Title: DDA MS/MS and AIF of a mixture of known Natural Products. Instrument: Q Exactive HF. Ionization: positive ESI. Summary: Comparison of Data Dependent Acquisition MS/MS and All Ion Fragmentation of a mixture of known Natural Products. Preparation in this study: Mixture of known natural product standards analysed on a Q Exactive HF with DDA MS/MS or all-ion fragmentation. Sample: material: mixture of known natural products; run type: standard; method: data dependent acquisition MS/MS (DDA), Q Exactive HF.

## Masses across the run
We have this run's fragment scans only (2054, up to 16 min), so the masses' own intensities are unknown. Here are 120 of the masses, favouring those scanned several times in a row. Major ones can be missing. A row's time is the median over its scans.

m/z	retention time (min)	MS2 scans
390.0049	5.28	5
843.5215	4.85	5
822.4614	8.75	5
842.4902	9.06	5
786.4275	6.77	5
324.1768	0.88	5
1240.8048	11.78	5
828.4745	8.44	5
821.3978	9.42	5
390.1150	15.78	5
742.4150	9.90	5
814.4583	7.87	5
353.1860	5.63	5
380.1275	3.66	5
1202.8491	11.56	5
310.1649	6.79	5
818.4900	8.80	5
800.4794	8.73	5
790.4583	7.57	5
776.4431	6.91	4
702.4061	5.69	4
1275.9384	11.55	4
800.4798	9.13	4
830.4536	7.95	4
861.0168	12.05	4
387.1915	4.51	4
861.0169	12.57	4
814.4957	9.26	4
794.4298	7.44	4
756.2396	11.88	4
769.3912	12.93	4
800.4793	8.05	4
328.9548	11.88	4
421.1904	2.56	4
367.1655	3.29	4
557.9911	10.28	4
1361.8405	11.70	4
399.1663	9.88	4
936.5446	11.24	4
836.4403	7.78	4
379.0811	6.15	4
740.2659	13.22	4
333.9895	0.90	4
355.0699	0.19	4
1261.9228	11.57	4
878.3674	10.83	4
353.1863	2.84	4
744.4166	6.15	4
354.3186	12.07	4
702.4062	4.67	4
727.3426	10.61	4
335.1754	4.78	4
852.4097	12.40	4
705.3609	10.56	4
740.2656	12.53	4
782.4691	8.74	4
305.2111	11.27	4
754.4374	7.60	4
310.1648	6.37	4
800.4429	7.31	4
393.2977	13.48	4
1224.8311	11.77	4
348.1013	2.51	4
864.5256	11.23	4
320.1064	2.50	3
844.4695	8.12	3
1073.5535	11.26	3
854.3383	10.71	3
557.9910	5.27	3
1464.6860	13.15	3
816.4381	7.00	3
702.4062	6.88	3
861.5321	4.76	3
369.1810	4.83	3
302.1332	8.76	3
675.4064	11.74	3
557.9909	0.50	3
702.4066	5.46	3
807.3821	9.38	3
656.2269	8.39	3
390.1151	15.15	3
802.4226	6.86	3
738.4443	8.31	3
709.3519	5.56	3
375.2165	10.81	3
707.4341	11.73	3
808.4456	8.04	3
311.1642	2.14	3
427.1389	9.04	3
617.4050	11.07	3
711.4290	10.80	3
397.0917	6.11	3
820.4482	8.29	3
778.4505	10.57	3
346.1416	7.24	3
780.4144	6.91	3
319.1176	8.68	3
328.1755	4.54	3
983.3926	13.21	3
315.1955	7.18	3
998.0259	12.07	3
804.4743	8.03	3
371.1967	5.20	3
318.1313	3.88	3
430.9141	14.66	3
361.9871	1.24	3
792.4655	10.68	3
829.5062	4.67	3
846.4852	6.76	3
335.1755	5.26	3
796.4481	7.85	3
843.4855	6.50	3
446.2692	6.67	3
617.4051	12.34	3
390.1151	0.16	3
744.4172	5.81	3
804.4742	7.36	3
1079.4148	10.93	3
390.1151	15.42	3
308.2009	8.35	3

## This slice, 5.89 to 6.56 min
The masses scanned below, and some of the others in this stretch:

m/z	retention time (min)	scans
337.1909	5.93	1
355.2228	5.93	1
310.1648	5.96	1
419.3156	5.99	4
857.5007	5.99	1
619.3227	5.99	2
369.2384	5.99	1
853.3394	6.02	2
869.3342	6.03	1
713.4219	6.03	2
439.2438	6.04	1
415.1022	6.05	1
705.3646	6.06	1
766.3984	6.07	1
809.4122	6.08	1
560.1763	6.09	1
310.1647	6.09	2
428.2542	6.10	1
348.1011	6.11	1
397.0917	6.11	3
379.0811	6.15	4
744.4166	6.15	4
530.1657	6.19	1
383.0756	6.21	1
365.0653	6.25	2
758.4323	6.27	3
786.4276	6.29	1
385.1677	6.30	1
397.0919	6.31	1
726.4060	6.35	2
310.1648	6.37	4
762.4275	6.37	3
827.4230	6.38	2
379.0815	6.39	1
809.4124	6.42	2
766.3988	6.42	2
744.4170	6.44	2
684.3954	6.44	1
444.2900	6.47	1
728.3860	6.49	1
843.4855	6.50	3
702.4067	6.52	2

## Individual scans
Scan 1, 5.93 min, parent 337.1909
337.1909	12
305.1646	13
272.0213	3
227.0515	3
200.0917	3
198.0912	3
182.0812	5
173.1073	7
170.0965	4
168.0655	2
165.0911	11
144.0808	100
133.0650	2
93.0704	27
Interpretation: [M+H]+ of Catharanthine (C21H24N2O2); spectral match. CCC1=CC2CN3CCc4c([nH]c5ccccc45)C(C(=O)OC)(C2)C13.
Assigned peaks:
- m/z 93.0704 C7H9+
- m/z 133.0650 C9H9O+
- m/z 144.0808 C10H10N+
- m/z 165.0911 C10H13O2+
- m/z 173.1073 C11H13N2+
- m/z 305.1646 C20H21N2O+
- m/z 337.1909 C21H25N2O2+ precursor

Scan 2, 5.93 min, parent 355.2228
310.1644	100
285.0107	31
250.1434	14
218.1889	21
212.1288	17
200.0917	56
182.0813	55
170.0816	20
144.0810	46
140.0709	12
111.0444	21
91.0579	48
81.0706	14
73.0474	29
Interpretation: Mass differences fit C2H7N to 310.1644. Small ions: 170.0816 C8H12NO3+, 144.0810 C10H10N+, 140.0709 C7H10NO2+, 111.0444 C6H7O2+. Formula candidates: C18H31N2O5+, score 0.39. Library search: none.

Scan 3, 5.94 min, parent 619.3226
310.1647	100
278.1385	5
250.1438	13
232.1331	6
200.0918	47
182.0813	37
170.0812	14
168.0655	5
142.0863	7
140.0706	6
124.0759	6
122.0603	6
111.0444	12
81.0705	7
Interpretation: Ion formula C32H47N2O10+; adduct and structure open. (p = 0.97). Class: Carboxylic acids and derivatives.
Assigned peaks:
- m/z 81.0705 C6H9+
- m/z 111.0444 C6H7O2+
- m/z 122.0603 C7H8NO+
- m/z 124.0759 C7H10NO+
- m/z 140.0706 C7H10NO2+
- m/z 142.0863 C7H12NO2+
- m/z 168.0655 C8H10NO3+
- m/z 170.0812 C8H12NO3+
- m/z 182.0813 C9H12NO3+
- m/z 200.0918 C9H14NO4+
- m/z 232.1331 C14H18NO2+
- m/z 250.1438 C14H20NO3+
- m/z 278.1385 C15H20NO4+
- m/z 310.1647 C16H24NO5+

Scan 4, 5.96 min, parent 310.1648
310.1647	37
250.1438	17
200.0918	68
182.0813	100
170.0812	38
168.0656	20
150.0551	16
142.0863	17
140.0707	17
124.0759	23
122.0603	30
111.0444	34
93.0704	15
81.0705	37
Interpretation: Ion formula C16H24NO5+; adduct and structure open. (p = 1.00).
Assigned peaks:
- m/z 81.0705 C6H9+
- m/z 93.0704 C7H9+
- m/z 111.0444 C6H7O2+
- m/z 122.0603 C7H8NO+
- m/z 124.0759 C7H10NO+
- m/z 140.0707 C7H10NO2+
- m/z 142.0863 C7H12NO2+
- m/z 150.0551 C8H8NO2+
- m/z 168.0656 C8H10NO3+
- m/z 170.0812 C8H12NO3+
- m/z 182.0813 C9H12NO3+
- m/z 200.0918 C9H14NO4+
- m/z 250.1438 C14H20NO3+
- m/z 310.1647 C16H24NO5+ precursor

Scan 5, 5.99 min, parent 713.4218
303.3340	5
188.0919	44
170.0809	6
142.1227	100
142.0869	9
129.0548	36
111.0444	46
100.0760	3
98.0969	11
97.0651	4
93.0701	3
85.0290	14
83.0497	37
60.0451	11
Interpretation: Tentative composition C36H61N2O12+. (p = 0.77).
Assigned peaks:
- m/z 60.0451 C2H6NO+
- m/z 83.0497 C5H7O+
- m/z 85.0290 C4H5O2+
- m/z 98.0969 C6H12N+
- m/z 111.0444 C6H7O2+
- m/z 129.0548 C6H9O3+
- m/z 142.0869 C7H12NO2+
- m/z 142.1227 C8H16NO+
- m/z 170.0809 C8H12NO3+
- m/z 188.0919 C8H14NO4+

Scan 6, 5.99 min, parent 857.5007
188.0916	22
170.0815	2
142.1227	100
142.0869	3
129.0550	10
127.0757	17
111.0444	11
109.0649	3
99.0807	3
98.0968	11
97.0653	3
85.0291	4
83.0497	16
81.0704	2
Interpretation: Tentative composition C43H73N2O15+. (p = 0.74). Class: Organooxygen compounds.
Assigned peaks:
- m/z 83.0497 C5H7O+
- m/z 98.0968 C6H12N+
- m/z 111.0444 C6H7O2+
- m/z 127.0757 C7H11O2+
- m/z 129.0550 C6H9O3+
- m/z 142.1227 C8H16NO+
- m/z 188.0916 C8H14NO4+

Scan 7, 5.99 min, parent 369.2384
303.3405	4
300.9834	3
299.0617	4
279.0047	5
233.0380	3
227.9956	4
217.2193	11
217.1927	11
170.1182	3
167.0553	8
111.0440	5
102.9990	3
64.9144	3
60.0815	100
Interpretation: Tentative composition C19H33N2O5+. (p = 0.60).
Assigned peaks:
- m/z 60.0815 C3H10N+
- m/z 111.0440 C6H7O2+

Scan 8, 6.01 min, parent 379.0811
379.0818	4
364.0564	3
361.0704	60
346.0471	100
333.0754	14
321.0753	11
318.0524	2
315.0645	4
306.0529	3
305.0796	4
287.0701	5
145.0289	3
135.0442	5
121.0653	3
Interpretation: Ion formula C21H15O7+; adduct and structure open. (p = 1.00).
Assigned peaks:
- m/z 135.0442 C8H7O2+
- m/z 287.0701 C19H11O3+
- m/z 321.0753 C19H13O5+
- m/z 333.0754 C20H13O5+
- m/z 361.0704 C21H13O6+
- m/z 379.0818 C21H15O7+ precursor

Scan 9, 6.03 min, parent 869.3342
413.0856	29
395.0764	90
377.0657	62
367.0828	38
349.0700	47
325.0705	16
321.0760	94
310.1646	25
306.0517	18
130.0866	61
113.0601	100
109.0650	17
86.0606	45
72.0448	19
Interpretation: Small ions: 130.0866 C6H12NO2+, 113.0601 C6H9O2+, 109.0650 C7H9O+, 86.0606 C4H8NO+, 72.0448 C3H6NO+. No formula scored well. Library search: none.

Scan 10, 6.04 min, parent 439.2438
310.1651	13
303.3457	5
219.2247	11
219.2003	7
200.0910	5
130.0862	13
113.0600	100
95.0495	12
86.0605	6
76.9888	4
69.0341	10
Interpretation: Small ions: 130.0862 C6H12NO2+, 113.0600 C6H9O2+, 95.0495 C6H7O+, 86.0605 C4H8NO+. Formula candidates: C22H35N2O7+, score 0.50. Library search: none.

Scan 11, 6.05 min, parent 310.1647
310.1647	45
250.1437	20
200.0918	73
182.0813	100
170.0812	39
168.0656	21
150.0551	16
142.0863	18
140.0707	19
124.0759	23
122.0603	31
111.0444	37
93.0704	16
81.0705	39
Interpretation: Ion formula C16H24NO5+; adduct and structure open. (p = 1.00). Class: Carboxylic acids and derivatives.
Assigned peaks:
- m/z 81.0705 C6H9+
- m/z 93.0704 C7H9+
- m/z 111.0444 C6H7O2+
- m/z 122.0603 C7H8NO+
- m/z 124.0759 C7H10NO+
- m/z 140.0707 C7H10NO2+
- m/z 142.0863 C7H12NO2+
- m/z 150.0551 C8H8NO2+
- m/z 168.0656 C8H10NO3+
- m/z 170.0812 C8H12NO3+
- m/z 182.0813 C9H12NO3+
- m/z 200.0918 C9H14NO4+
- m/z 250.1437 C14H20NO3+
- m/z 310.1647 C16H24NO5+ precursor

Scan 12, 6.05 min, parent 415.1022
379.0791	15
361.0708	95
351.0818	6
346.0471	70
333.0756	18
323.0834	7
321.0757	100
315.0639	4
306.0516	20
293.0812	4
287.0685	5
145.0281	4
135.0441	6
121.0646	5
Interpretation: Likely Adriamycinone, COc1cccc2c1C(=O)c1c(O)c3c(c(O)c1C2=O)CC(O)(C(=O)CO)CC3O (C21H18O9, [M+H]+). (p = 0.78). Class: Naphthacenes.
Candidates for C21H18O9 [M+H]+, with the chance of each:
- Adriamycinone, COc1cccc2c1C(=O)c1c(O)c3c(c(O)c1C2=O)CC(O)(C(=O)CO)CC3O: 0.78
- none of these: 0.22
Assigned peaks:
- m/z 121.0646 C8H9O+
- m/z 135.0441 C8H7O2+ methylenedioxybenzyl or methoxybenzoyl
- m/z 145.0281 C9H5O2+
- m/z 321.0757 C19H13O5+
- m/z 333.0756 C20H13O5+
- m/z 361.0708 C21H13O6+

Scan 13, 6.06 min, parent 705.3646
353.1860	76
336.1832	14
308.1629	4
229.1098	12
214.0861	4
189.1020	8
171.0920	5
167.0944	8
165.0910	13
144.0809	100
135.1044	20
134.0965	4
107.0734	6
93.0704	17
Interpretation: Tentative composition C42H49N4O6+. (p = 0.70).
Assigned peaks:
- m/z 93.0704 C7H9+
- m/z 134.0965 C9H12N+
- m/z 135.1044 C9H13N+•
- m/z 144.0809 C10H10N+
- m/z 165.0910 C10H13O2+
- m/z 171.0920 C11H11N2+
- m/z 189.1020 C11H13N2O+
- m/z 214.0861 C13H12NO2+
- m/z 229.1098 C14H15NO2+•
- m/z 336.1832 C21H24N2O2+•
- m/z 353.1860 C21H25N2O3+

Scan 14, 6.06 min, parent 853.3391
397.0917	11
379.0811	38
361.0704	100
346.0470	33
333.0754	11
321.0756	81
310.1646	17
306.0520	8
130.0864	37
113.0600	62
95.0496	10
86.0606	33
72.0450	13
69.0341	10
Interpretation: Small ions: 130.0864 C6H12NO2+, 113.0600 C6H9O2+, 95.0496 C6H7O+, 86.0606 C4H8NO+. No formula scored well. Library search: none.

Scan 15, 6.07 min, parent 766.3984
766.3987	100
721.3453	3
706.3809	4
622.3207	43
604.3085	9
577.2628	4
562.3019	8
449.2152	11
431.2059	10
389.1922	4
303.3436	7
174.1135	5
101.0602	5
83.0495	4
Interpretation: Ion C37H61NNaO14+, likely [M+Na]+ of C37H61NO14; structure open. (p = 0.98). Class: Organooxygen compounds.
Candidates for C37H61NO14 [M+Na]+, with the chance of each:
- COC1C(OC(C)=O)CC(=O)OC(C)CC=CC=CC(O)C(C)CC(CC=O)C1OC1OC(C)C(OC2CC(C)(O)C(O)C(C)O2)C(N(C)C)C1O: 0.43
- COC1C(O)CC(=O)OC(C)CC=CC=CC(OC(C)=O)C(C)CC(CC=O)C1OC1OC(C)C(OC2CC(C)(O)C(O)C(C)O2)C(N(C)C)C1O: 0.16
- COC1C(OC(C)=O)CC(=O)OC(C)CC=CC=CC(O)C(C)CC(C(C)=O)C1OC1OC(C)C(OC2CC(C)(O)C(O)C(C)O2)C(N(C)C)C1O: 0.03
- none of these: 0.38
Assigned peaks:
- m/z 83.0495 C5H7O+
- m/z 101.0602 C5H9O2+
- m/z 174.1135 C8H16NO3+
- m/z 431.2059 C24H31O7+
- m/z 449.2152 C22H34NaO8+
- m/z 562.3019 C30H44NO9+
- m/z 577.2628 C28H42NaO11+
- m/z 604.3085 C30H47NNaO10+
- m/z 622.3207 C30H49NNaO11+
- m/z 706.3809 C37H56NO12+
- m/z 766.3987 C37H61NNaO14+ precursor

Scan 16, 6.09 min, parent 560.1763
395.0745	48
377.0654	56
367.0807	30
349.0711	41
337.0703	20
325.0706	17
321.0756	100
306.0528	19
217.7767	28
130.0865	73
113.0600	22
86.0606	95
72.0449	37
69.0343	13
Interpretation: [M+H]+ of C27H29NO12; a weak lead is COc1cccc2c1C(=O)c1c(O)c3c(c(O)c1C2=O)CC(O)(C(=O)C(O)O)CC3OC1CC(N)C(O)C(C)O1 or something close to it. (p = 0.52). Class: Anthracyclines.
Candidates for C27H29NO12 [M+H]+, with the chance of each:
- COc1cccc2c1C(=O)c1c(O)c3c(c(O)c1C2=O)CC(O)(C(=O)C(O)O)CC3OC1CC(N)C(O)C(C)O1: 0.23
- COc1cccc2c1C(=O)c1c(O)c3c(c(O)c1C2=O)CC(O)(C(=O)CO)CC3(O)OC1CC(N)C(O)C(C)O1: 0.04
- none of these: 0.73
Assigned peaks:
- m/z 69.0343 C4H5O+
- m/z 72.0449 C3H6NO+
- m/z 86.0606 C4H8NO+
- m/z 113.0600 C6H9O2+
- m/z 130.0865 C6H12NO2+
- m/z 306.0528 C18H10O5+•
- m/z 321.0756 C19H13O5+
- m/z 325.0706 C18H13O6+
- m/z 337.0703 C19H13O6+
- m/z 349.0711 C20H13O6+
- m/z 367.0807 C20H15O7+

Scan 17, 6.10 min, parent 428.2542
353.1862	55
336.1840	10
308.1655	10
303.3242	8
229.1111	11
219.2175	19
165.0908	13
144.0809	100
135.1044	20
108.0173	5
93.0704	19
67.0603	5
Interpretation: Formula candidates: C24H34N3O4+, score 0.87. If right, neutral C24H33N3O4, [M+H]+. If C24H34N3O4+: fragments: 353.1862 C21H25N2O3+, 308.1655 C20H22NO2+, 165.0908 C10H13O2+, 144.0809 C10H10N+, 93.0704 C7H9+. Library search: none.

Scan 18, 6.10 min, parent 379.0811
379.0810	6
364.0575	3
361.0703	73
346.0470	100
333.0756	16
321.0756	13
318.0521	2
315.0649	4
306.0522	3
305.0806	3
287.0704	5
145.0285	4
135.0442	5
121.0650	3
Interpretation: Ion formula C21H15O7+; adduct and structure open. (p = 1.00).
Assigned peaks:
- m/z 135.0442 C8H7O2+
- m/z 287.0704 C19H11O3+
- m/z 315.0649 C20H11O4+
- m/z 321.0756 C19H13O5+
- m/z 333.0756 C20H13O5+
- m/z 361.0703 C21H13O6+
- m/z 379.0810 C21H15O7+ precursor

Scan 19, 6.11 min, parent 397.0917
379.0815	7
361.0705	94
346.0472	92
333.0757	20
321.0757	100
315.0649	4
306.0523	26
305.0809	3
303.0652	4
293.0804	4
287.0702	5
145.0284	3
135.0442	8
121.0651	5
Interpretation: Appears at about the same time as scan 12, and the two masses fit one molecule, C21H18O9, as [M+H]+ there and [M+H-H2O]+ here. That would make the ion C21H17O8+.
Assigned peaks:
- m/z 121.0651 C8H9O+
- m/z 135.0442 C8H7O2+
- m/z 287.0702 C19H11O3+
- m/z 306.0523 C18H10O5+•
- m/z 315.0649 C20H11O4+
- m/z 321.0757 C19H13O5+
- m/z 333.0757 C20H13O5+
- m/z 361.0705 C21H13O6+
- m/z 379.0815 C21H15O7+

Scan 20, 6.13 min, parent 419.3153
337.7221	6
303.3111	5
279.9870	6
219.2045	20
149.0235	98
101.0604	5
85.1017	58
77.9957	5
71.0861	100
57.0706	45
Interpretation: Ion C26H43O4+, likely [M+H]+ of C26H42O4; structure open. (p = 0.97). Class: Benzene and substituted derivatives.
Assigned peaks:
- m/z 57.0706 C4H9+
- m/z 71.0861 C5H11+
- m/z 85.1017 C6H13+
- m/z 101.0604 C5H9O2+
- m/z 149.0235 C8H5O3+

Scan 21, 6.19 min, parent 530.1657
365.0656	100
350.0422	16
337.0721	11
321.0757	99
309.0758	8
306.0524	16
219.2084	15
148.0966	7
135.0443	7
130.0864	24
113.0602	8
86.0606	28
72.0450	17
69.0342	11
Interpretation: Ion C26H28NO11+, likely [M+H]+ of C26H27NO11; structure open. (p = 0.91).
Candidates for C26H27NO11 [M+H]+, with the chance of each:
- COc1cccc2c1C(=O)c1c(O)c3c(c(O)c1C2=O)CC(O)(C(=O)O)CC3OC1CC(N)C(O)C(C)O1: 0.46
- CC1OC(OC2CC(C)(O)C(C(=O)O)c3c(O)c4c(c(O)c32)C(=O)c2c(O)cccc2C4=O)CC(N)C1O: 0.05
- CC1OC(OC2CC(O)(C(=O)CO)Cc3c(O)c4c(c(O)c32)C(=O)c2c(O)cccc2C4=O)CC(N)C1O: 0.04
- none of these: 0.45
Assigned peaks:
- m/z 69.0342 C4H5O+
- m/z 72.0450 C3H6NO+
- m/z 86.0606 C4H8NO+
- m/z 113.0602 C6H9O2+
- m/z 130.0864 C6H12NO2+
- m/z 135.0443 C8H7O2+
- m/z 148.0966 C6H14NO3+
- m/z 306.0524 C18H10O5+•
- m/z 309.0758 C18H13O5+
- m/z 321.0757 C19H13O5+
- m/z 337.0721 C19H13O6+
- m/z 350.0422 C19H10O7+•
- m/z 365.0656 C20H13O7+

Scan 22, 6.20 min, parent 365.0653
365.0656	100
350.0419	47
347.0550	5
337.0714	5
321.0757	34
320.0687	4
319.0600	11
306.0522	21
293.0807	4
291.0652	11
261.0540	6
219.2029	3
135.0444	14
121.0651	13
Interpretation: Ion C20H13O7+, likely [M+H]+ of C20H12O7; structure open. (p = 0.85).
Assigned peaks:
- m/z 135.0444 C8H7O2+
- m/z 261.0540 C17H9O3+
- m/z 291.0652 C18H11O4+
- m/z 293.0807 C18H13O4+
- m/z 306.0522 C18H10O5+•
- m/z 319.0600 C19H11O5+
- m/z 321.0757 C19H13O5+
- m/z 337.0714 C19H13O6+
- m/z 347.0550 C20H11O6+
- m/z 350.0419 C19H10O7+•
- m/z 365.0656 C20H13O7+ precursor

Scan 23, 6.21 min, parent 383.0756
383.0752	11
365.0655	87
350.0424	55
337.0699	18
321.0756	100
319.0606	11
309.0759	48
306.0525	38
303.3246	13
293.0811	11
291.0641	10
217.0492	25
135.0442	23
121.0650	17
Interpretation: Tentative composition C20H15O8+. (p = 0.82).
Assigned peaks:
- m/z 121.0650 C8H9O+
- m/z 135.0442 C8H7O2+
- m/z 217.0492 C12H9O4+
- m/z 293.0811 C18H13O4+
- m/z 306.0525 C18H10O5+•
- m/z 309.0759 C18H13O5+
- m/z 319.0606 C19H11O5+
- m/z 321.0756 C19H13O5+
- m/z 350.0424 C19H10O7+•
- m/z 365.0655 C20H13O7+
- m/z 383.0752 C20H15O8+ precursor

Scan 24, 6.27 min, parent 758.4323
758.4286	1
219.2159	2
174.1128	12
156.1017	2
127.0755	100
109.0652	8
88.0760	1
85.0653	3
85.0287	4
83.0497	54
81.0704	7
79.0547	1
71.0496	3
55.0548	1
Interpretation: Ion C38H64NO14+, likely [M+H]+ of C38H63NO14; structure open. (p = 0.97).
Candidates for C38H63NO14 [M+H]+, with the chance of each:
- Leucomycin A7, CCC(=O)OC1C(C)OC(OC2C(C)OC(OC3C(CC=O)CC(C)C(O)C=CC=CCC(C)OC(=O)CC(O)C3OC)C(O)C2N(C)C)CC1(C)O: 0.16
- CCC(=O)OC1C=CC=CCC(C)OC(=O)CC(O)C(OC)C(OC2OC(C)C(OC3CC(C)(O)C(O)C(C)O3)C(N(C)C)C2O)C(CC=O)CC1C: 0.03
- none of these: 0.81
Assigned peaks:
- m/z 81.0704 C6H9+
- m/z 83.0497 C5H7O+
- m/z 109.0652 C7H9O+
- m/z 127.0755 C7H11O2+
- m/z 174.1128 C8H16NO3+
- m/z 758.4286 C38H64NO14+ precursor

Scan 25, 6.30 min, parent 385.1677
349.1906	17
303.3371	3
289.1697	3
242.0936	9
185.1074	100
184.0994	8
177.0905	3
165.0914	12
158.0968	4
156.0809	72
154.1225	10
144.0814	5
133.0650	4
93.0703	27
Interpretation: Tentative composition C22H26ClN2O2+. (p = 0.50).
Assigned peaks:
- m/z 93.0703 C7H9+
- m/z 133.0650 C9H9O+
- m/z 144.0814 C10H10N+
- m/z 154.1225 C9H16NO+
- m/z 156.0809 C11H10N+
- m/z 158.0968 C11H12N+
- m/z 165.0914 C10H13O2+
- m/z 185.1074 C12H13N2+
- m/z 242.0936 C12H17ClNO2+
- m/z 349.1906 C22H25N2O2+

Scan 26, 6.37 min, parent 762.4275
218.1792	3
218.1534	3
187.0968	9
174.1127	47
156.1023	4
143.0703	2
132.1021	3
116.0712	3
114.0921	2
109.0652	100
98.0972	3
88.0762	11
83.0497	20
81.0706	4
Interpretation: Ion formula C37H64NO15+; adduct and structure open. (p = 0.99).
Assigned peaks:
- m/z 83.0497 C5H7O+
- m/z 88.0762 C4H10NO+
- m/z 109.0652 C7H9O+
- m/z 174.1127 C8H16NO3+
- m/z 187.0968 C9H15O4+

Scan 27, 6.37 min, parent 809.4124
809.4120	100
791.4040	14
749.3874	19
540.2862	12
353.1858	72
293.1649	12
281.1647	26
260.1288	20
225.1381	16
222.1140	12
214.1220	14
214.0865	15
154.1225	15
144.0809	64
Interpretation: [M+H]+ of C46H56N4O9; a weak lead is Leurosine, CCC12CN3CCc4c([nH]c5ccccc45)C(C(=O)OC)(c4cc5c(cc4OC)N(C)C4C(O)(C(=O)OC)C(OC(C)=O)C6(CC)C=CCN7CCC54C76)CC(C3)C1O2 or something close to it. (p = 0.52).
Candidates for C46H56N4O9 [M+H]+, with the chance of each:
- Leurosine, CCC12CN3CCc4c([nH]c5ccccc45)C(C(=O)OC)(c4cc5c(cc4OC)N(C)C4C(O)(C(=O)OC)C(OC(C)=O)C6(CC)C=CCN7CCC54C76)CC(C3)C1O2: 0.23
- Catharanthamine, CCC12CC3CN(CCc4c([nH]c5ccccc45)C(C(=O)OC)(c4cc5c(cc4OC)N(C)C4C(O)(C(=O)OC)C(OC(C)=O)C6(CC)C=CCN7CCC54C76)C3O1)C2: 0.11
- CCC1(O)CC2CC(C(=O)OC)(c3cc4c(cc3OC)N(C)C3C(O)(C(=O)OC)C(OC(C)=O)C5(CC)C=CCN6CCC43C65)n3c4c(c5ccccc53)CCN(C1)C42: 0.04
- none of these: 0.62
Assigned peaks:
- m/z 144.0809 C10H10N+
- m/z 154.1225 C9H16NO+
- m/z 214.0865 C13H12NO2+
- m/z 225.1381 C15H17N2+
- m/z 260.1288 C15H18NO3+
- m/z 281.1647 C18H21N2O+
- m/z 293.1649 C19H21N2O+
- m/z 353.1858 C21H25N2O3+
- m/z 540.2862 C33H38N3O4+
- m/z 791.4040 C46H55N4O8+
- m/z 809.4120 C46H57N4O9+ precursor

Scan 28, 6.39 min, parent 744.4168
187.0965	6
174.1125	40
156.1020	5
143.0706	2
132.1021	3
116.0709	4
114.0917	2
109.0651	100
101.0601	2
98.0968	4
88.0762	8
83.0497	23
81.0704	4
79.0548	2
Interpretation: Tentatively Leucomycin A9, COC1C(O)CC(=O)OC(C)CC=CC=CC(O)C(C)CC(CC=O)C1OC1OC(C)C(OC2CC(C)(O)C(OC(C)=O)C(C)O2)C(N(C)C)C1O (C37H61NO14, [M+H]+). (p = 0.69).
Candidates for C37H61NO14 [M+H]+, with the chance of each:
- Leucomycin A9, COC1C(O)CC(=O)OC(C)CC=CC=CC(O)C(C)CC(CC=O)C1OC1OC(C)C(OC2CC(C)(O)C(OC(C)=O)C(C)O2)C(N(C)C)C1O: 0.69
- COC1C(OC(C)=O)CC(=O)OC(C)CC=CC=CC(O)C(C)CC(CC=O)C1OC1OC(C)C(OC2CC(C)(O)C(O)C(C)O2)C(N(C)C)C1O: 0.04
- none of these: 0.27
Assigned peaks:
- m/z 83.0497 C5H7O+
- m/z 88.0762 C4H10NO+
- m/z 98.0968 C6H12N+
- m/z 109.0651 C7H9O+
- m/z 116.0709 C5H10NO2+
- m/z 156.1020 C8H14NO2+
- m/z 174.1125 C8H16NO3+
- m/z 187.0965 C9H15O4+

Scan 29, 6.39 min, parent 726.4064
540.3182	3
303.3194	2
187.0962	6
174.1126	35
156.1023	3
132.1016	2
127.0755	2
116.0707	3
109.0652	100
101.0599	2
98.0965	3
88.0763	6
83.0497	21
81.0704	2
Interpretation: Ion formula C37H60NO13+; adduct and structure open. (p = 0.99). Class: Organooxygen compounds.
Assigned peaks:
- m/z 83.0497 C5H7O+
- m/z 88.0763 C4H10NO+
- m/z 109.0652 C7H9O+
- m/z 174.1126 C8H16NO3+
- m/z 187.0962 C9H15O4+

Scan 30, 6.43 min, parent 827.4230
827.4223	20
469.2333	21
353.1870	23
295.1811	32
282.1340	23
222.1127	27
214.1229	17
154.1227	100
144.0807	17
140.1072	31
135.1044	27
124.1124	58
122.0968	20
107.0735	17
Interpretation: Ion C46H59N4O10+, likely [M+H]+ of C46H58N4O10; structure open. (p = 0.86).
Candidates for C46H58N4O10 [M+H]+, with the chance of each:
- CCC1(O)CC2CN(CCc3c([nH]c4ccccc34)C(C(=O)OC)(c3cc4c(cc3OC)N(C)C3C(O)(C(=O)OC)C(OC(C)=O)C5(CC)C=CC[N+]6([O-])CCC43C56)C2)C1: 0.10
- CCC1(O)CC2CC(C(=O)OC)(c3cc4c(cc3OC)N(C)C3C(O)(C(=O)OC)C(OC(C)=O)C5(CC)C=CCN6CCC43C65)c3[nH]c4ccccc4c3CC[N+]([O-])(C2)C1: 0.07
- CCC1(O)CC2CN(CCc3c([nH]c4ccccc34)C(C(=O)OC)(c3cc4c(cc3OC)N(C)C3C(O)(C(=O)OC)C(OC(=O)CO)C5(CC)C=CCN6CCC43C65)C2)C1: 0.07
- none of these: 0.76
Assigned peaks:
- m/z 107.0735 C7H9N+•
- m/z 122.0968 C8H12N+
- m/z 124.1124 C8H14N+
- m/z 135.1044 C9H13N+•
- m/z 140.1072 C8H14NO+
- m/z 144.0807 C10H10N+
- m/z 154.1227 C9H16NO+
- m/z 214.1229 C14H16NO+
- m/z 222.1127 C12H16NO3+
- m/z 282.1340 C14H20NO5+
- m/z 295.1811 C19H23N2O+
- m/z 353.1870 C21H25N2O3+
- m/z 469.2333 C26H33N2O6+
- m/z 827.4223 C46H59N4O10+ precursor

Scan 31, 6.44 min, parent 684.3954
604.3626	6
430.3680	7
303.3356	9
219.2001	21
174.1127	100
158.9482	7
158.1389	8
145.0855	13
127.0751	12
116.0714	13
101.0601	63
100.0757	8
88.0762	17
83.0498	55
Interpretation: Ion C35H58NO12+, likely [M+H]+ of C35H57NO12; structure open. (p = 0.92). Class: Organooxygen compounds.
Candidates, with the chance of each:
- Turimycin, COC1C(O)CC(=O)OC(C)CC=CC=CC(O)C(C)CC(CC=O)C1OC1OC(C)C(OC2CC(C)(O)C(O)C(C)O2)C(N(C)C)C1O as [M+H-H2O]+: 0.18
- COC1C(O)CC(=O)OC(C)CC=CC=CC(=O)C(C)CC(CC=O)C1OC1CC(N(C)C)C(OC2CC(C)(O)C(O)C(C)O2)C(C)O1 as [M+H]+ (in silico): 0.03
- none of these: 0.79
Assigned peaks:
- m/z 83.0498 C5H7O+
- m/z 88.0762 C4H10NO+
- m/z 100.0757 C5H10NO+
- m/z 101.0601 C5H9O2+
- m/z 116.0714 C5H10NO2+
- m/z 127.0751 C7H11O2+
- m/z 145.0855 C7H13O3+
- m/z 174.1127 C8H16NO3+
- m/z 430.3680 C28H48NO2+

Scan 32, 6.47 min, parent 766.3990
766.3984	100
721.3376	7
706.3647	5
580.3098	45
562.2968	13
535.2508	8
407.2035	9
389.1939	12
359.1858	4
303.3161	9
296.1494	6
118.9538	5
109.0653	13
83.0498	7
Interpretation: Comes out with scan 28, and the two masses fit one molecule, C37H61NO14, as [M+H]+ there and [M+Na]+ here. That would make the ion C37H61NNaO14+.
Candidates for C37H61NO14 [M+Na]+, with the chance of each:
- Leucomycin A9, COC1C(O)CC(=O)OC(C)CC=CC=CC(O)C(C)CC(CC=O)C1OC1OC(C)C(OC2CC(C)(O)C(OC(C)=O)C(C)O2)C(N(C)C)C1O: 0.44
- COC1C(O)CC(=O)OC(C)CC=CC=CC(O)C(C)CC(CC=O)C1OC1OC(C)C(OC2CC(C)(OC(C)=O)C(O)C(C)O2)C(N(C)C)C1O: 0.06
- COC1C(O)CC(=O)OC(C)CC=CC=CC(O)C(C)CC(C(C)=O)C1OC1OC(C)C(OC2CC(C)(O)C(OC(C)=O)C(C)O2)C(N(C)C)C1O (in silico): 0.03
- none of these: 0.47
Assigned peaks:
- m/z 83.0498 C5H7O+
- m/z 109.0653 C7H9O+
- m/z 296.1494 C15H22NO5+
- m/z 359.1858 C21H27O5+
- m/z 389.1939 C20H30NaO6+
- m/z 407.2035 C20H32NaO7+
- m/z 535.2508 C26H40NaO10+
- m/z 580.3098 C28H47NNaO10+
- m/z 766.3984 C37H61NNaO14+ precursor

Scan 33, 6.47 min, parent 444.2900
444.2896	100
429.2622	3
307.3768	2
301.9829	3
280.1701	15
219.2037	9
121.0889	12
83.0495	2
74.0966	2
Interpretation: Small ions: 83.0495 C5H7O+, 74.0966 C4H12N+. No formula scored well. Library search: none.

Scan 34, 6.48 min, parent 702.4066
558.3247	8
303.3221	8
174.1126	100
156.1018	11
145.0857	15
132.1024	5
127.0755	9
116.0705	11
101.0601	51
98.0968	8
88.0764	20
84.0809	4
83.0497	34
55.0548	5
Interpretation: [M+H]+ of C35H59NO13; a weak lead is Turimycin, COC1C(O)CC(=O)OC(C)CC=CC=CC(O)C(C)CC(CC=O)C1OC1OC(C)C(OC2CC(C)(O)C(O)C(C)O2)C(N(C)C)C1O or something close to it. (p = 0.53). Class: Organooxygen compounds.
Candidates for C35H59NO13 [M+H]+, with the chance of each:
- Turimycin, COC1C(O)CC(=O)OC(C)CC=CC=CC(O)C(C)CC(CC=O)C1OC1OC(C)C(OC2CC(C)(O)C(O)C(C)O2)C(N(C)C)C1O: 0.46
- none of these: 0.54
Assigned peaks:
- m/z 55.0548 C4H7+
- m/z 83.0497 C5H7O+
- m/z 84.0809 C5H10N+
- m/z 88.0764 C4H10NO+
- m/z 98.0968 C6H12N+
- m/z 101.0601 C5H9O2+
- m/z 116.0705 C5H10NO2+
- m/z 127.0755 C7H11O2+
- m/z 132.1024 C6H14NO2+
- m/z 145.0857 C7H13O3+
- m/z 156.1018 C8H14NO2+
- m/z 174.1126 C8H16NO3+

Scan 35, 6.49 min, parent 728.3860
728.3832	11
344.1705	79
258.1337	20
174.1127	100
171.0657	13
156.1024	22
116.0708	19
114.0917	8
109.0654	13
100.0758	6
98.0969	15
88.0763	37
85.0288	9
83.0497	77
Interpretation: Ion formula C36H58NO14+; adduct and structure open. (p = 0.99). Class: Organooxygen compounds.
Assigned peaks:
- m/z 83.0497 C5H7O+
- m/z 85.0288 C4H5O2+
- m/z 88.0763 C4H10NO+
- m/z 98.0969 C6H12N+
- m/z 100.0758 C5H10NO+
- m/z 109.0654 C7H9O+
- m/z 114.0917 C6H12NO+
- m/z 116.0708 C5H10NO2+
- m/z 156.1024 C8H14NO2+
- m/z 171.0657 C8H11O4+
- m/z 174.1127 C8H16NO3+
- m/z 258.1337 C12H20NO5+
- m/z 344.1705 C16H26NO7+
- m/z 728.3832 C36H58NO14+ precursor

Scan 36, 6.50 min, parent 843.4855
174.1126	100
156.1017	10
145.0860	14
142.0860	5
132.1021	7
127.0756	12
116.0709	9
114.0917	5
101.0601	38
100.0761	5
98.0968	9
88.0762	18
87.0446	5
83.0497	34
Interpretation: Ion formula C42H71N2O15+; adduct and structure open. (p = 0.98). Class: Organooxygen compounds.
Assigned peaks:
- m/z 83.0497 C5H7O+
- m/z 87.0446 C4H7O2+
- m/z 88.0762 C4H10NO+
- m/z 98.0968 C6H12N+
- m/z 100.0761 C5H10NO+
- m/z 101.0601 C5H9O2+
- m/z 114.0917 C6H12NO+
- m/z 116.0709 C5H10NO2+
- m/z 127.0756 C7H11O2+
- m/z 132.1021 C6H14NO2+
- m/z 142.0860 C7H12NO2+
- m/z 145.0860 C7H13O3+
- m/z 156.1017 C8H14NO2+
- m/z 174.1126 C8H16NO3+

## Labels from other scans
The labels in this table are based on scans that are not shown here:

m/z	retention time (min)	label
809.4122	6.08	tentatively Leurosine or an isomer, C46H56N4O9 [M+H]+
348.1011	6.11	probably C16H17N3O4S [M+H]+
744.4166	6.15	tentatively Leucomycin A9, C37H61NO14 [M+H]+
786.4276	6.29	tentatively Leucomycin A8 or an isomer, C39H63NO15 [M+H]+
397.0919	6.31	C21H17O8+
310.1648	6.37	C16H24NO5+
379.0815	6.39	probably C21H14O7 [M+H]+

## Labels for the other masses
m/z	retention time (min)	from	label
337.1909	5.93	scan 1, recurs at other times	putatively Catharanthine, C21H24N2O2 [M+H]+ (perhaps background, or a peak's tail)
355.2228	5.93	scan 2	unlabelled
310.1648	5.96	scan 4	C16H24NO5+
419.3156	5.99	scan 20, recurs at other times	probably C26H42O4 [M+H]+ (perhaps background, or a peak's tail)
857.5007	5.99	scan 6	tentatively C43H73N2O15+
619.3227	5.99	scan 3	C32H47N2O10+
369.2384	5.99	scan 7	tentatively C19H33N2O5+
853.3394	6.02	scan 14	unlabelled
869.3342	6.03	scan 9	unlabelled
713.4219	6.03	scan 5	tentatively C36H61N2O12+
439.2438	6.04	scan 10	unlabelled
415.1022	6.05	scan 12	likely Adriamycinone, C21H18O9 [M+H]+
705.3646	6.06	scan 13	tentatively C42H49N4O6+
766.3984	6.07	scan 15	probably C37H61NO14 [M+Na]+
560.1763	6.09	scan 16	tentatively COc1cccc2c1C(=O)c1c(O)c3c(c(O)c1C2=O)CC(O)(C(=O)C(O)O)CC3OC1CC(N)C(O)C(C)O1 or an isomer, C27H29NO12 [M+H]+
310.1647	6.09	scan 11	C16H24NO5+
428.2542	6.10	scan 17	unlabelled
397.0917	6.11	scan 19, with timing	probably [M+H-H2O]+ of the molecule that gives 415.1022 (likely Adriamycinone)
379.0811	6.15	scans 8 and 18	C21H15O7+
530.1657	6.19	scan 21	probably C26H27NO11 [M+H]+
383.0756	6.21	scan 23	tentatively C20H15O8+
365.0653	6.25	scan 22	probably C20H12O7 [M+H]+
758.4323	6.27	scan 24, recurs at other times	probably C38H63NO14 [M+H]+ (perhaps background, or a peak's tail)
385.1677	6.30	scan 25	tentatively C22H26ClN2O2+
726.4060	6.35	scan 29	C37H60NO13+
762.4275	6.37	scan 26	C37H64NO15+
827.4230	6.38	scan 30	probably C46H58N4O10 [M+H]+
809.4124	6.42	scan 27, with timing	tentatively Leurosine or an isomer, C46H56N4O9 [M+H]+, though it may just be [M+H-H2O]+ of the molecule that gives 827.4230 (C46H58N4O10)
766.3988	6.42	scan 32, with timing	probably [M+Na]+ of the molecule that gives 744.4170 (tentatively Leucomycin A9)
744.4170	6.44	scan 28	tentatively Leucomycin A9, C37H61NO14 [M+H]+
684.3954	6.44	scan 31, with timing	probably [M+H-H2O]+ of the molecule that gives 702.4067 (tentatively Turimycin or an isomer)
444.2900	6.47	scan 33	unlabelled
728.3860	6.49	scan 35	C36H58NO14+
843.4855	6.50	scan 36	C42H71N2O15+
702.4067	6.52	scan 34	tentatively Turimycin or an isomer, C35H59NO13 [M+H]+

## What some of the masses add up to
- At 6.05 min, 2 masses probably come from one molecule, likely Adriamycinone (C21H18O9): 415.1022 [M+H]+ and 397.0917 [M+H-H2O]+.
- At 6.44 min, 2 masses probably come from one molecule, tentatively Leucomycin A9 (C37H61NO14): 744.4170 [M+H]+ and 766.3988 [M+Na]+.
- At 6.52 min, 2 masses probably come from one molecule, tentatively Turimycin or an isomer (C35H59NO13): 702.4067 [M+H]+ and 684.3954 [M+H-H2O]+.